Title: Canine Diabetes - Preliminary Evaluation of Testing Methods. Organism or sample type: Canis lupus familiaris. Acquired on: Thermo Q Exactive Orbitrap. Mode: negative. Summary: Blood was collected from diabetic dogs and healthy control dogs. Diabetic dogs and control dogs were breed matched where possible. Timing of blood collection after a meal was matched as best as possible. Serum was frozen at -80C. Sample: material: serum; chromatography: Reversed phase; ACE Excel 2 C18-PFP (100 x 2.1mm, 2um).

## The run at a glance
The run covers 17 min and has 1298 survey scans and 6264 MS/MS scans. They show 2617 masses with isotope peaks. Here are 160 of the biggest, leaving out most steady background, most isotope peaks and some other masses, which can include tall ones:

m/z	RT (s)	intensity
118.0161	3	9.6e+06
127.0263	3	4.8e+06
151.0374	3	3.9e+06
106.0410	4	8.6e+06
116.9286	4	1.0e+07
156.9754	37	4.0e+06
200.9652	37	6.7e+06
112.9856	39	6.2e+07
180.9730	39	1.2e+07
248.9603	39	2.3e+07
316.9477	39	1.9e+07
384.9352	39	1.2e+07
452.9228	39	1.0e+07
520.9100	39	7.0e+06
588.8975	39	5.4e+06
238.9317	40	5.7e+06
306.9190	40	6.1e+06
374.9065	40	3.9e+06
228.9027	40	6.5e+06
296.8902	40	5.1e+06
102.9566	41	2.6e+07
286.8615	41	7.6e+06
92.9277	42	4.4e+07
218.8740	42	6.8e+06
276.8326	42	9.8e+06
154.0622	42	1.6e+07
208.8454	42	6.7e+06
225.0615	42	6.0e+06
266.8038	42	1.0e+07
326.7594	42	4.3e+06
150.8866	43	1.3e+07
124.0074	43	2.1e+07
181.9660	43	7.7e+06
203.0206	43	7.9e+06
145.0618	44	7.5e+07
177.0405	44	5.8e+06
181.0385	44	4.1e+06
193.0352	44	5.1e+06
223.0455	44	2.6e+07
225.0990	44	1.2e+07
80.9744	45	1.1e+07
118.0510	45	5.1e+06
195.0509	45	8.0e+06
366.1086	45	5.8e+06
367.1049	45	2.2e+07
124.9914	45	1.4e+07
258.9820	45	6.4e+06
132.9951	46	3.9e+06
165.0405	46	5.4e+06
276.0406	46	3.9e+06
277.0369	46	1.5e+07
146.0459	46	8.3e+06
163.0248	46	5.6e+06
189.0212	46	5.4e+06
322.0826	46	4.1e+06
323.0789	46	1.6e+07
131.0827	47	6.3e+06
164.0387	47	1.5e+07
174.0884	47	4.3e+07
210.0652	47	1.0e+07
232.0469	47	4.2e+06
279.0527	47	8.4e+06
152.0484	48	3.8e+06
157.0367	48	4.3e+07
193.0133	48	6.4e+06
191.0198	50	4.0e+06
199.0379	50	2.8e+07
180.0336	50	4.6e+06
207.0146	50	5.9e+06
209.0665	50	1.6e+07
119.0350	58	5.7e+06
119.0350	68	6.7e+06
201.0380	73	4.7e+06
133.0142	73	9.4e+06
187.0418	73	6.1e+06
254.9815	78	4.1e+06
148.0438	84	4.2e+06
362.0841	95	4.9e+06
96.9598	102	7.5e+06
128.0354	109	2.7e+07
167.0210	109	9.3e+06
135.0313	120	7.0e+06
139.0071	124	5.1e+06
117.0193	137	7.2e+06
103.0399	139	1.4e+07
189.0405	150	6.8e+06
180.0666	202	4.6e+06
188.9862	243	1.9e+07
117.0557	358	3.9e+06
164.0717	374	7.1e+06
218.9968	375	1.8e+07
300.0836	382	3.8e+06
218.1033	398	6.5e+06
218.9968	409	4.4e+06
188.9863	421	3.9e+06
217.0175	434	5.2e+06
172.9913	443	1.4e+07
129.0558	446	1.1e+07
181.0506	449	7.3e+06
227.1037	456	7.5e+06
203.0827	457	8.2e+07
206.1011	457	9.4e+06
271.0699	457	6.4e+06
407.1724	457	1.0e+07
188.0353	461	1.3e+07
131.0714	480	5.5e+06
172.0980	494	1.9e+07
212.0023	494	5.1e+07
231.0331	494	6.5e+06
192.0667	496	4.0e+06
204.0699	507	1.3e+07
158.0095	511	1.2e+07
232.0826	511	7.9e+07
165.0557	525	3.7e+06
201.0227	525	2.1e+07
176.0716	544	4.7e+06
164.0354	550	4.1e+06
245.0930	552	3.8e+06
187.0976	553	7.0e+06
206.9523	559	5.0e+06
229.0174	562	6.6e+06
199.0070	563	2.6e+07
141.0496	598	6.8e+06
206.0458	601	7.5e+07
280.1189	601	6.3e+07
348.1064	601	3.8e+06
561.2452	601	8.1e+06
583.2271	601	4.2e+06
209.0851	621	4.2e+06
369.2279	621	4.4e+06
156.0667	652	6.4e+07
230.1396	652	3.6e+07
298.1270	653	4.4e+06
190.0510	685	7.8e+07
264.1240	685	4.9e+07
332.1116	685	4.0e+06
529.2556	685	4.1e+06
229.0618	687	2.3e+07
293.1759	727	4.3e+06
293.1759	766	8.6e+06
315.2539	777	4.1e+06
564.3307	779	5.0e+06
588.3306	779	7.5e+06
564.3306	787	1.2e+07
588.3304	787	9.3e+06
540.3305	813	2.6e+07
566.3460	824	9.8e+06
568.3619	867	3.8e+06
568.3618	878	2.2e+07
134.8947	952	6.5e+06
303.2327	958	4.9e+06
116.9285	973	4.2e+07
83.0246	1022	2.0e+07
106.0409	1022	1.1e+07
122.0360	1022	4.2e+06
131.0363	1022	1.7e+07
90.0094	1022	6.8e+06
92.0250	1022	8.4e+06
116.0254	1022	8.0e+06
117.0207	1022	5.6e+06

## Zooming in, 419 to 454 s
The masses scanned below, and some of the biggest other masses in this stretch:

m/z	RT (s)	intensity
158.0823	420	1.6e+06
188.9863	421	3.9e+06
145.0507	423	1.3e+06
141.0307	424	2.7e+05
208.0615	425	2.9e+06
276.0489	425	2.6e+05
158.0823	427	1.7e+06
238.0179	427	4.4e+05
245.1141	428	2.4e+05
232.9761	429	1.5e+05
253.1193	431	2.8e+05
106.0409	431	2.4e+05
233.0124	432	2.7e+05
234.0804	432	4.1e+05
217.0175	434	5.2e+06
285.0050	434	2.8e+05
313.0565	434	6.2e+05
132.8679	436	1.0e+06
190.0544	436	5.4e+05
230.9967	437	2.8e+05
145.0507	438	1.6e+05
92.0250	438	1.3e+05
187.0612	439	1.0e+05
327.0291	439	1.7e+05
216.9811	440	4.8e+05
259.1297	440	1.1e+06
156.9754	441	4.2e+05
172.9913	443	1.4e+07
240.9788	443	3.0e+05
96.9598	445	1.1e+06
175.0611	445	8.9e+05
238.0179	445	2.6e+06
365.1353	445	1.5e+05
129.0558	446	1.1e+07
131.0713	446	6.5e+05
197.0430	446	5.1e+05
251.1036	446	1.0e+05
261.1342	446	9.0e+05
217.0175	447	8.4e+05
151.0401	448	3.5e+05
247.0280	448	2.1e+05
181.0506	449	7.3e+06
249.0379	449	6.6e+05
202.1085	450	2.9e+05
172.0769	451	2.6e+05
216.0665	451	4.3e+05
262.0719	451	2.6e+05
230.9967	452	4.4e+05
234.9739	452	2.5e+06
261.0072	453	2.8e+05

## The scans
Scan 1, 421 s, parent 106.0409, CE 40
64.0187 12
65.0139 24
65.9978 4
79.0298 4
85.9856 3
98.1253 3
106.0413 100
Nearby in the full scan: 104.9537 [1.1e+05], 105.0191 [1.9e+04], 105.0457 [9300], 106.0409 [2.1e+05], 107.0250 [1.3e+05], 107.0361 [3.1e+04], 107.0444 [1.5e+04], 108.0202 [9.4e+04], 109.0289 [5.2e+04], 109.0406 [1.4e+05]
Fragments: 79.0298 C4H3N2-, 65.0139 C3HN2-, 64.0187 C4H2N-. Likely formula C5H5N3 ([M-H]-, ion C5H4N3-). Estimated probability 0.96.

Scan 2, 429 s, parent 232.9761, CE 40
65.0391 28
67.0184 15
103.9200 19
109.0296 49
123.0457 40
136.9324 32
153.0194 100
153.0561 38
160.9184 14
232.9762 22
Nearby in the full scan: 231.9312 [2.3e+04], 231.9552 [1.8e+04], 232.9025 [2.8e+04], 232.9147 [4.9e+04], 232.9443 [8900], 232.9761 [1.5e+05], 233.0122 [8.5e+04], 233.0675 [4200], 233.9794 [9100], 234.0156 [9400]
Assigned product ions: 153.0194 C7H5O4-, 109.0296 C6H5O2-. Likely formula C7H6O7S ([M-H]-, ion C7H5O7S-). Estimated probability 0.99. Likely class: Organic sulfuric acids and derivatives.
Candidates for C7H6O7S [M-H]-, with the chance of each: 3,5-Dihydroxybenzoic acid sulfate, O=C(O)c1cc(O)cc(OS(=O)(=O)O)c1 21% | not listed 79%

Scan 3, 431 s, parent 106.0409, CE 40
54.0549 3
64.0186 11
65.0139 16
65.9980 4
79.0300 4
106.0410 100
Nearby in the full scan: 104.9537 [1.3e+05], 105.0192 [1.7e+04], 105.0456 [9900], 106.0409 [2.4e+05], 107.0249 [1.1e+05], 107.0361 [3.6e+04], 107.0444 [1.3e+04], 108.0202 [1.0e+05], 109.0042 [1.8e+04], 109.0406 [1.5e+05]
Fragments: 79.0300 C4H3N2-, 65.0139 C3HN2-, 64.0186 C4H2N-. Likely formula C5H5N3 ([M-H]-, ion C5H4N3-). Estimated probability 0.97.

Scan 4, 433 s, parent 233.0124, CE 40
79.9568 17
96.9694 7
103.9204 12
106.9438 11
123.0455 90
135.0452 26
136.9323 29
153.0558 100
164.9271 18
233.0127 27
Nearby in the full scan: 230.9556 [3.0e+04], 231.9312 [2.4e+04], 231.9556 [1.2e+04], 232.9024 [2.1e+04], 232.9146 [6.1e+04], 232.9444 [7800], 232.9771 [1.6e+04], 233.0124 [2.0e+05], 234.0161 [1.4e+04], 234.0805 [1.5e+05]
Fragments: 153.0558 C8H9O3-, 135.0452 C8H7O2-, 123.0455 C7H7O2-. Likely formula C8H10O6S ([M-H]-, ion C8H9O6S-). Estimated probability 1.00.

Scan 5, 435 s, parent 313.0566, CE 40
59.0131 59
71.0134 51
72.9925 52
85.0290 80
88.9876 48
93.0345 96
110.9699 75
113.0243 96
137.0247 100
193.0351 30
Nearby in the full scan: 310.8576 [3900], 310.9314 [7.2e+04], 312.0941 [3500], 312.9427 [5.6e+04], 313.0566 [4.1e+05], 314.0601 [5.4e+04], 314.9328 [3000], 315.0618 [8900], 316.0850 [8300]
Fragment formulas: 137.0247 C7H5O3-, 113.0243 C5H5O3-, 93.0345 C6H5O-, 85.0290 C4H5O2-. Likely formula C13H14O9 ([M-H]-, ion C13H13O9-). Estimated probability 0.99.
Candidates for C13H14O9 [M-H]-, with the chance of each: O=C(OC1OC(C(=O)O)C(O)C(O)C1O)c1ccc(O)cc1 10% | 1-Salicylate glucuronide, O=C(O)c1ccccc1OC1OC(C(=O)O)C(O)C(O)C1O 5% | Salicylacyl glucuronide, O=C(OC1OC(C(=O)O)C(O)C(O)C1O)c1ccccc1O 3% | not listed 82%

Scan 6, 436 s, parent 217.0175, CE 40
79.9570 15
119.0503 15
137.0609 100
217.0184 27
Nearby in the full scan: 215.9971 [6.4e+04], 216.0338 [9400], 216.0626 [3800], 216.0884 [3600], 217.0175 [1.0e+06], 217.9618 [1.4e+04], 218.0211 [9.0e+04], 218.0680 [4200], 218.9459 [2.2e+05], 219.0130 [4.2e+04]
Fragments: 137.0609 C8H9O2-, 119.0503 C8H7O-. Likely formula C8H10O5S ([M-H]-, ion C8H9O5S-). Estimated probability 0.95.
Candidates for C8H10O5S [M-H]-, with the chance of each: Tyrosol 4-sulfate, O=S(=O)(O)Oc1ccc(CCO)cc1 44% | not listed 56%

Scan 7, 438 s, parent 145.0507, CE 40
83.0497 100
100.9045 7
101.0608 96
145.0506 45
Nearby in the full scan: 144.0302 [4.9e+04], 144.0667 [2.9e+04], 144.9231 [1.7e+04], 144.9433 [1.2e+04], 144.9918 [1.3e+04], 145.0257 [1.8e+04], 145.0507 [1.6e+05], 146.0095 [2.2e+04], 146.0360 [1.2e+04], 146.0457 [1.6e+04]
Fragment formulas: 101.0608 C5H9O2-, 83.0497 C5H7O-. The ion is C6H9O4-. Estimated probability 1.00.

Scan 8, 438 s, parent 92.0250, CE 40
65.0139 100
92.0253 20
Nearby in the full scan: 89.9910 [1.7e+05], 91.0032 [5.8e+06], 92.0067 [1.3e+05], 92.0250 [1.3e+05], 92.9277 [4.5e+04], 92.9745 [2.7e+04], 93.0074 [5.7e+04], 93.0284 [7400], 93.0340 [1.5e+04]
Likely formula C4H3N3 ([M-H]-, ion C4H2N3-). Estimated probability 0.99.
Candidates for C4H3N3 [M-H]-, with the chance of each: 2-(aminomethylidene)propanedinitrile, N#CC(C#N)=CN 29% | 2-aminobut-2-enedinitrile, N#CC=C(N)C#N 5% | 1H-pyrazole-4-carbonitrile, N#Cc1cn[nH]c1 4% | not listed 62%

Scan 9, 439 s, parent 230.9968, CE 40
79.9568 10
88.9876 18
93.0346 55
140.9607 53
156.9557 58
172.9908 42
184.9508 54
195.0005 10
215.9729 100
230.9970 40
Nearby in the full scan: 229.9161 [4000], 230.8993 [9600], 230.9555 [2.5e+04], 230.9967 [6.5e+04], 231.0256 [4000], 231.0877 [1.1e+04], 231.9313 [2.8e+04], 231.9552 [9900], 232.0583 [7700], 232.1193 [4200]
Fragments: 172.9908 C6H5O4S-, 93.0346 C6H5O-, 88.9876 C2HO4-. Likely formula C8H8O6S ([M-H]-, ion C8H7O6S-). Estimated probability 0.97.

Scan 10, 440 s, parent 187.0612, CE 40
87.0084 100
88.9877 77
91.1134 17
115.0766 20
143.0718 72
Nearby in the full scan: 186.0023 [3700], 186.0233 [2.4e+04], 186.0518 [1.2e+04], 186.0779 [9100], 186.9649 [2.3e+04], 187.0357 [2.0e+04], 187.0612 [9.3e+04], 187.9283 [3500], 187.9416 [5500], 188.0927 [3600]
Assigned ions: 143.0718 C7H11O3-, 115.0766 C6H11O2-, 88.9877 C2HO4-, 87.0084 C3H3O3-. Likely formula C8H12O5 ([M-H]-, ion C8H11O5-). Estimated probability 0.97.

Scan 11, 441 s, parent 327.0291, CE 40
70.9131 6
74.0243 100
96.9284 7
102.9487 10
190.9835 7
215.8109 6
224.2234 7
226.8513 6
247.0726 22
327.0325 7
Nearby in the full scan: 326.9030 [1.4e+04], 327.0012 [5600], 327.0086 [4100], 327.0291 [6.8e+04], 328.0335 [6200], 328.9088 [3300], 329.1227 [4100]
Losses from the precursor: SO3 to 247.0726. Ranked ion formulas (unconfirmed): C12H11N2O7S- 0.56. Top candidate: [M-H]- of C12H12N2O7S. Assuming C12H11N2O7S-: peaks explained: 247.0726 C12H11N2O4-, 74.0243 C2H4NO2-.

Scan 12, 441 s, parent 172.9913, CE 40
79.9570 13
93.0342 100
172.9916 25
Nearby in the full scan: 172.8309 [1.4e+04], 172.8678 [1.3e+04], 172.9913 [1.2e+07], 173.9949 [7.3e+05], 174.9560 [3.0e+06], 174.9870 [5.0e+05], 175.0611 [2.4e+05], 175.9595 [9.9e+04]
C6H6O4S, seen as [M-H]-; assigned to Phenylsulfate, O=S(=O)(O)Oc1ccccc1. Estimated probability 0.94.
Candidates for C6H6O4S [M-H]-, with the chance of each: Phenylsulfate, O=S(=O)(O)Oc1ccccc1 94% | not listed 6%

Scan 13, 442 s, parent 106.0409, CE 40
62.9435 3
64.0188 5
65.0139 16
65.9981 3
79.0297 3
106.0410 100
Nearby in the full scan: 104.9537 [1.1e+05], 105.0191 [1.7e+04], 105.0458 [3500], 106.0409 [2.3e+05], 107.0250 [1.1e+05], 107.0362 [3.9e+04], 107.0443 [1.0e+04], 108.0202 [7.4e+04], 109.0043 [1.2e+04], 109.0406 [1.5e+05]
Fragments: 79.0297 C4H3N2-, 65.0139 C3HN2-, 64.0188 C4H2N-. Likely formula C5H5N3 ([M-H]-, ion C5H4N3-). Estimated probability 0.97.

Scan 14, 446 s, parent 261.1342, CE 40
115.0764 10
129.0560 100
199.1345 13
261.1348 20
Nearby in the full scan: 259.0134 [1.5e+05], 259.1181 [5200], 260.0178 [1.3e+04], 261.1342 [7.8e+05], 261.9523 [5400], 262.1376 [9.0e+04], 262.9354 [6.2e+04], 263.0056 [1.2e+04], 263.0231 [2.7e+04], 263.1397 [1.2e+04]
Assigned ions: 199.1345 C11H19O3-, 129.0560 C6H9O3-, 115.0764 C6H11O2-. Likely formula C12H22O6 ([M-H]-, ion C12H21O6-). Estimated probability 0.99. Likely class: Fatty Acyls.
Candidates for C12H22O6 [M-H]-, with the chance of each: 2,3-dihydroxy-2,3-bis(2-methylpropyl)butanedioic acid, CC(C)CC(O)(C(=O)O)C(O)(CC(C)C)C(=O)O 11% | 2,3-dibutyl-2,3-dihydroxybutanedioic acid, CCCCC(O)(C(=O)O)C(O)(CCCC)C(=O)O 11% | 2,3-di(butan-2-yl)-2,3-dihydroxybutanedioic acid, CCC(C)C(O)(C(=O)O)C(O)(C(=O)O)C(C)CC 4% | not listed 74%

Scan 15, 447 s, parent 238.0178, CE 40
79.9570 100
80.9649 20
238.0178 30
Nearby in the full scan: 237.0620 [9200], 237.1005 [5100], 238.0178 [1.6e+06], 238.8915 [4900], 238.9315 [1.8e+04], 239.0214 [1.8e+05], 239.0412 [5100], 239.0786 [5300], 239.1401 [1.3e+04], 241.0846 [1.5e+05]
Likely formula C10H9NO4S ([M-H]-, ion C10H8NO4S-). Estimated probability 1.00.

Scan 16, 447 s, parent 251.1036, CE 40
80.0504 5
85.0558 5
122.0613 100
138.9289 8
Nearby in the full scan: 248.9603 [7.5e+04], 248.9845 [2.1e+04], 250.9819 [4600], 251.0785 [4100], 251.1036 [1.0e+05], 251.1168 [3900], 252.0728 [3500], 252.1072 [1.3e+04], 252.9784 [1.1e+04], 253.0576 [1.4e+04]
Losses from the precursor: C5H7NO3 to 122.0613. Peaks explained: 122.0613 C7H8NO-, 80.0504 C5H6N-. Likely formula C12H16N2O4 ([M-H]-, ion C12H15N2O4-). Estimated probability 0.82.

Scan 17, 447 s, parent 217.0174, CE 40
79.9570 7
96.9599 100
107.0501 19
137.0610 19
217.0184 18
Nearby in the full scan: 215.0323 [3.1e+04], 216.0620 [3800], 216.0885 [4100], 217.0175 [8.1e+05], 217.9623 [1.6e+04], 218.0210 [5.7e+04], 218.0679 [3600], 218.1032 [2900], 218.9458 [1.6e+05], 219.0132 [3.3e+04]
Likely formula C8H10O5S ([M-H]-, ion C8H9O5S-). Estimated probability 1.00.

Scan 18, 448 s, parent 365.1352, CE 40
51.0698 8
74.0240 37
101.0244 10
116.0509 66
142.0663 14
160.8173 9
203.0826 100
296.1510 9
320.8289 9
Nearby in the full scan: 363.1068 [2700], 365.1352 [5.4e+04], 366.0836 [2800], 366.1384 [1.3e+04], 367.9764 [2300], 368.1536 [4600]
Fragments: 203.0826 C11H11N2O2-, 116.0509 C8H6N-, 74.0240 C2H4NO2-. Likely formula C17H22N2O7 ([M-H]-, ion C17H21N2O7-). Estimated probability 0.92.
Candidates for C17H22N2O7 [M-H]-, with the chance of each: 1-beta-D-Glucopyranosyl-L-tryptophan, NC(Cc1cn(C2OC(CO)C(O)C(O)C2O)c2ccccc12)C(=O)O 7% | N-(1-Deoxy-1-fructosyl)tryptophan, O=C(O)C(Cc1c[nH]c2ccccc12)NCC1(O)OC(CO)C(O)C1O 5% | NC(Cc1c[nH]c2ccccc12)C(=O)OCC1OC(O)C(O)C(O)C1O 5% | NC(Cc1c[nH]c2ccccc12)C(=O)OCC1OC(O)(CO)C(O)C1O 3% | NC(Cc1c[nH]c2ccccc12)C(=O)OC1C(O)OC(CO)C(O)C1O 3% | not listed 77%

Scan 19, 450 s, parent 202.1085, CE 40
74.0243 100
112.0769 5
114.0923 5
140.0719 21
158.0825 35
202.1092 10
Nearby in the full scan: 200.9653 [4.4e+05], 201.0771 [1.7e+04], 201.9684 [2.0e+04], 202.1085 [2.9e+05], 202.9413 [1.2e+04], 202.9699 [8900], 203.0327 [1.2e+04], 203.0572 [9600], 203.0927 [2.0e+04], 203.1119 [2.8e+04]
Assigned product ions: 158.0825 C7H12NO3-, 140.0719 C7H10NO2-, 112.0769 C6H10NO-, 74.0243 C2H4NO2-. Likely formula C9H17NO4 ([M-H]-, ion C9H16NO4-). Estimated probability 0.98.
Candidates for C9H17NO4 [M-H]-, with the chance of each: Thr-C5:0, CCCCC(=O)NC(C(=O)O)C(C)O (in silico) 9% | 3-hydroxy-2-(3-methylbutanoylamino)butanoic acid, CC(C)CC(=O)NC(C(=O)O)C(C)O (in silico) 6% | not listed 85%

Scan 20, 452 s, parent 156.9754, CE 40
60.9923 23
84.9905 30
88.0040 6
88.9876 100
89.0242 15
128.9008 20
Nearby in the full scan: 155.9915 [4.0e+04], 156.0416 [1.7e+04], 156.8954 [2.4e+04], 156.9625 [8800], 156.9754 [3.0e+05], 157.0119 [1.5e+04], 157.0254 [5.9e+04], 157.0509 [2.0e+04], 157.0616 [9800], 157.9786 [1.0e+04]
Likely magnesium adduct ion: MgC5H2O3Na-. Estimated probability 0.51.

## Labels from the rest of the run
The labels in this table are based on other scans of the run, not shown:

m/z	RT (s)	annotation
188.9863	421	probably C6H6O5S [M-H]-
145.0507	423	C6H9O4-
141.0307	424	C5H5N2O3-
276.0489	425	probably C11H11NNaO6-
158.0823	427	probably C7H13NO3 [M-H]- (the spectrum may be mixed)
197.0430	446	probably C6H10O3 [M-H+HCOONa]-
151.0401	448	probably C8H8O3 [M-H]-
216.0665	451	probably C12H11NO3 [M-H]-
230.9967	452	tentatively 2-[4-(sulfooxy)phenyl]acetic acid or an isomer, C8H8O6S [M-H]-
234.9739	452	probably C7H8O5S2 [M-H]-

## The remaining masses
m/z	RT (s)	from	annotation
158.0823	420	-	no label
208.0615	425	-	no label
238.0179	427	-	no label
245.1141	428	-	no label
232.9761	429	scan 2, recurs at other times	probably C7H6O7S [M-H]- (perhaps background, or a peak's tail)
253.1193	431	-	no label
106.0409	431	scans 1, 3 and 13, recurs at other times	probably C5H5N3 [M-H]- (perhaps background, or a peak's tail)
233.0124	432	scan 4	probably C8H10O6S [M-H]-
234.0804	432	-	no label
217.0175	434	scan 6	probably C8H10O5S [M-H]-
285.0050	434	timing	probably [M-H+HCOONa]- of the molecule that gives 217.0175 (C8H10O5S)
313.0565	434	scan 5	probably C13H14O9 [M-H]-
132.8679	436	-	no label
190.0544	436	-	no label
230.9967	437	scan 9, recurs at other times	probably C8H8O6S [M-H]- (perhaps background, or a peak's tail)
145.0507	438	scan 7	C6H9O4-
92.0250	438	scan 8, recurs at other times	probably C4H3N3 [M-H]- (perhaps background, or a peak's tail)
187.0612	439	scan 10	probably C8H12O5 [M-H]-
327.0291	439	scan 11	no label
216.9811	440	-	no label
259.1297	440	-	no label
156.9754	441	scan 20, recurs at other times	probably a magnesium adduct ion (perhaps background, or a peak's tail)
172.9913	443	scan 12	Phenylsulfate, C6H6O4S [M-H]-
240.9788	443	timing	probably [M-H+HCOONa]- of the molecule that gives 172.9913 (Phenylsulfate)
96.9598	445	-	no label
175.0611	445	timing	probably [M+HCOO]- of the molecule that gives 197.0430 (C6H10O3)
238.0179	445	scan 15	probably C10H9NO4S [M-H]-
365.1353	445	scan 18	probably C17H22N2O7 [M-H]-
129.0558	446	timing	probably [M-H]- of the molecule that gives 197.0430 (C6H10O3)
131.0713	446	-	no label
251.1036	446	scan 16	probably C12H16N2O4 [M-H]-
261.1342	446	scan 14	probably C12H22O6 [M-H]-
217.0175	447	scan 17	probably C8H10O5S [M-H]-
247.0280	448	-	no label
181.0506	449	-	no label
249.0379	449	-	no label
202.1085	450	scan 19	probably C9H17NO4 [M-H]-
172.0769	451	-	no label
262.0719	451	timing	probably [M+HCOO]- of the molecule that gives 216.0665 (C12H11NO3)
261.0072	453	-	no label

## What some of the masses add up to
- At 434 s, 2 masses probably come from one molecule, C8H10O5S: 217.0175 [M-H]- and 285.0050 [M-H+HCOONa]-.
- At 443 s, 2 masses probably come from one molecule, Phenylsulfate (C6H6O4S): 172.9913 [M-H]- and 240.9788 [M-H+HCOONa]-.
- At 446 s, 3 masses probably come from one molecule, C6H10O3: 197.0430 [M-H+HCOONa]-, 129.0558 [M-H]- and 175.0611 [M+HCOO]-.
- At 451 s, 2 masses probably come from one molecule, C12H11NO3: 216.0665 [M-H]- and 262.0719 [M+HCOO]-.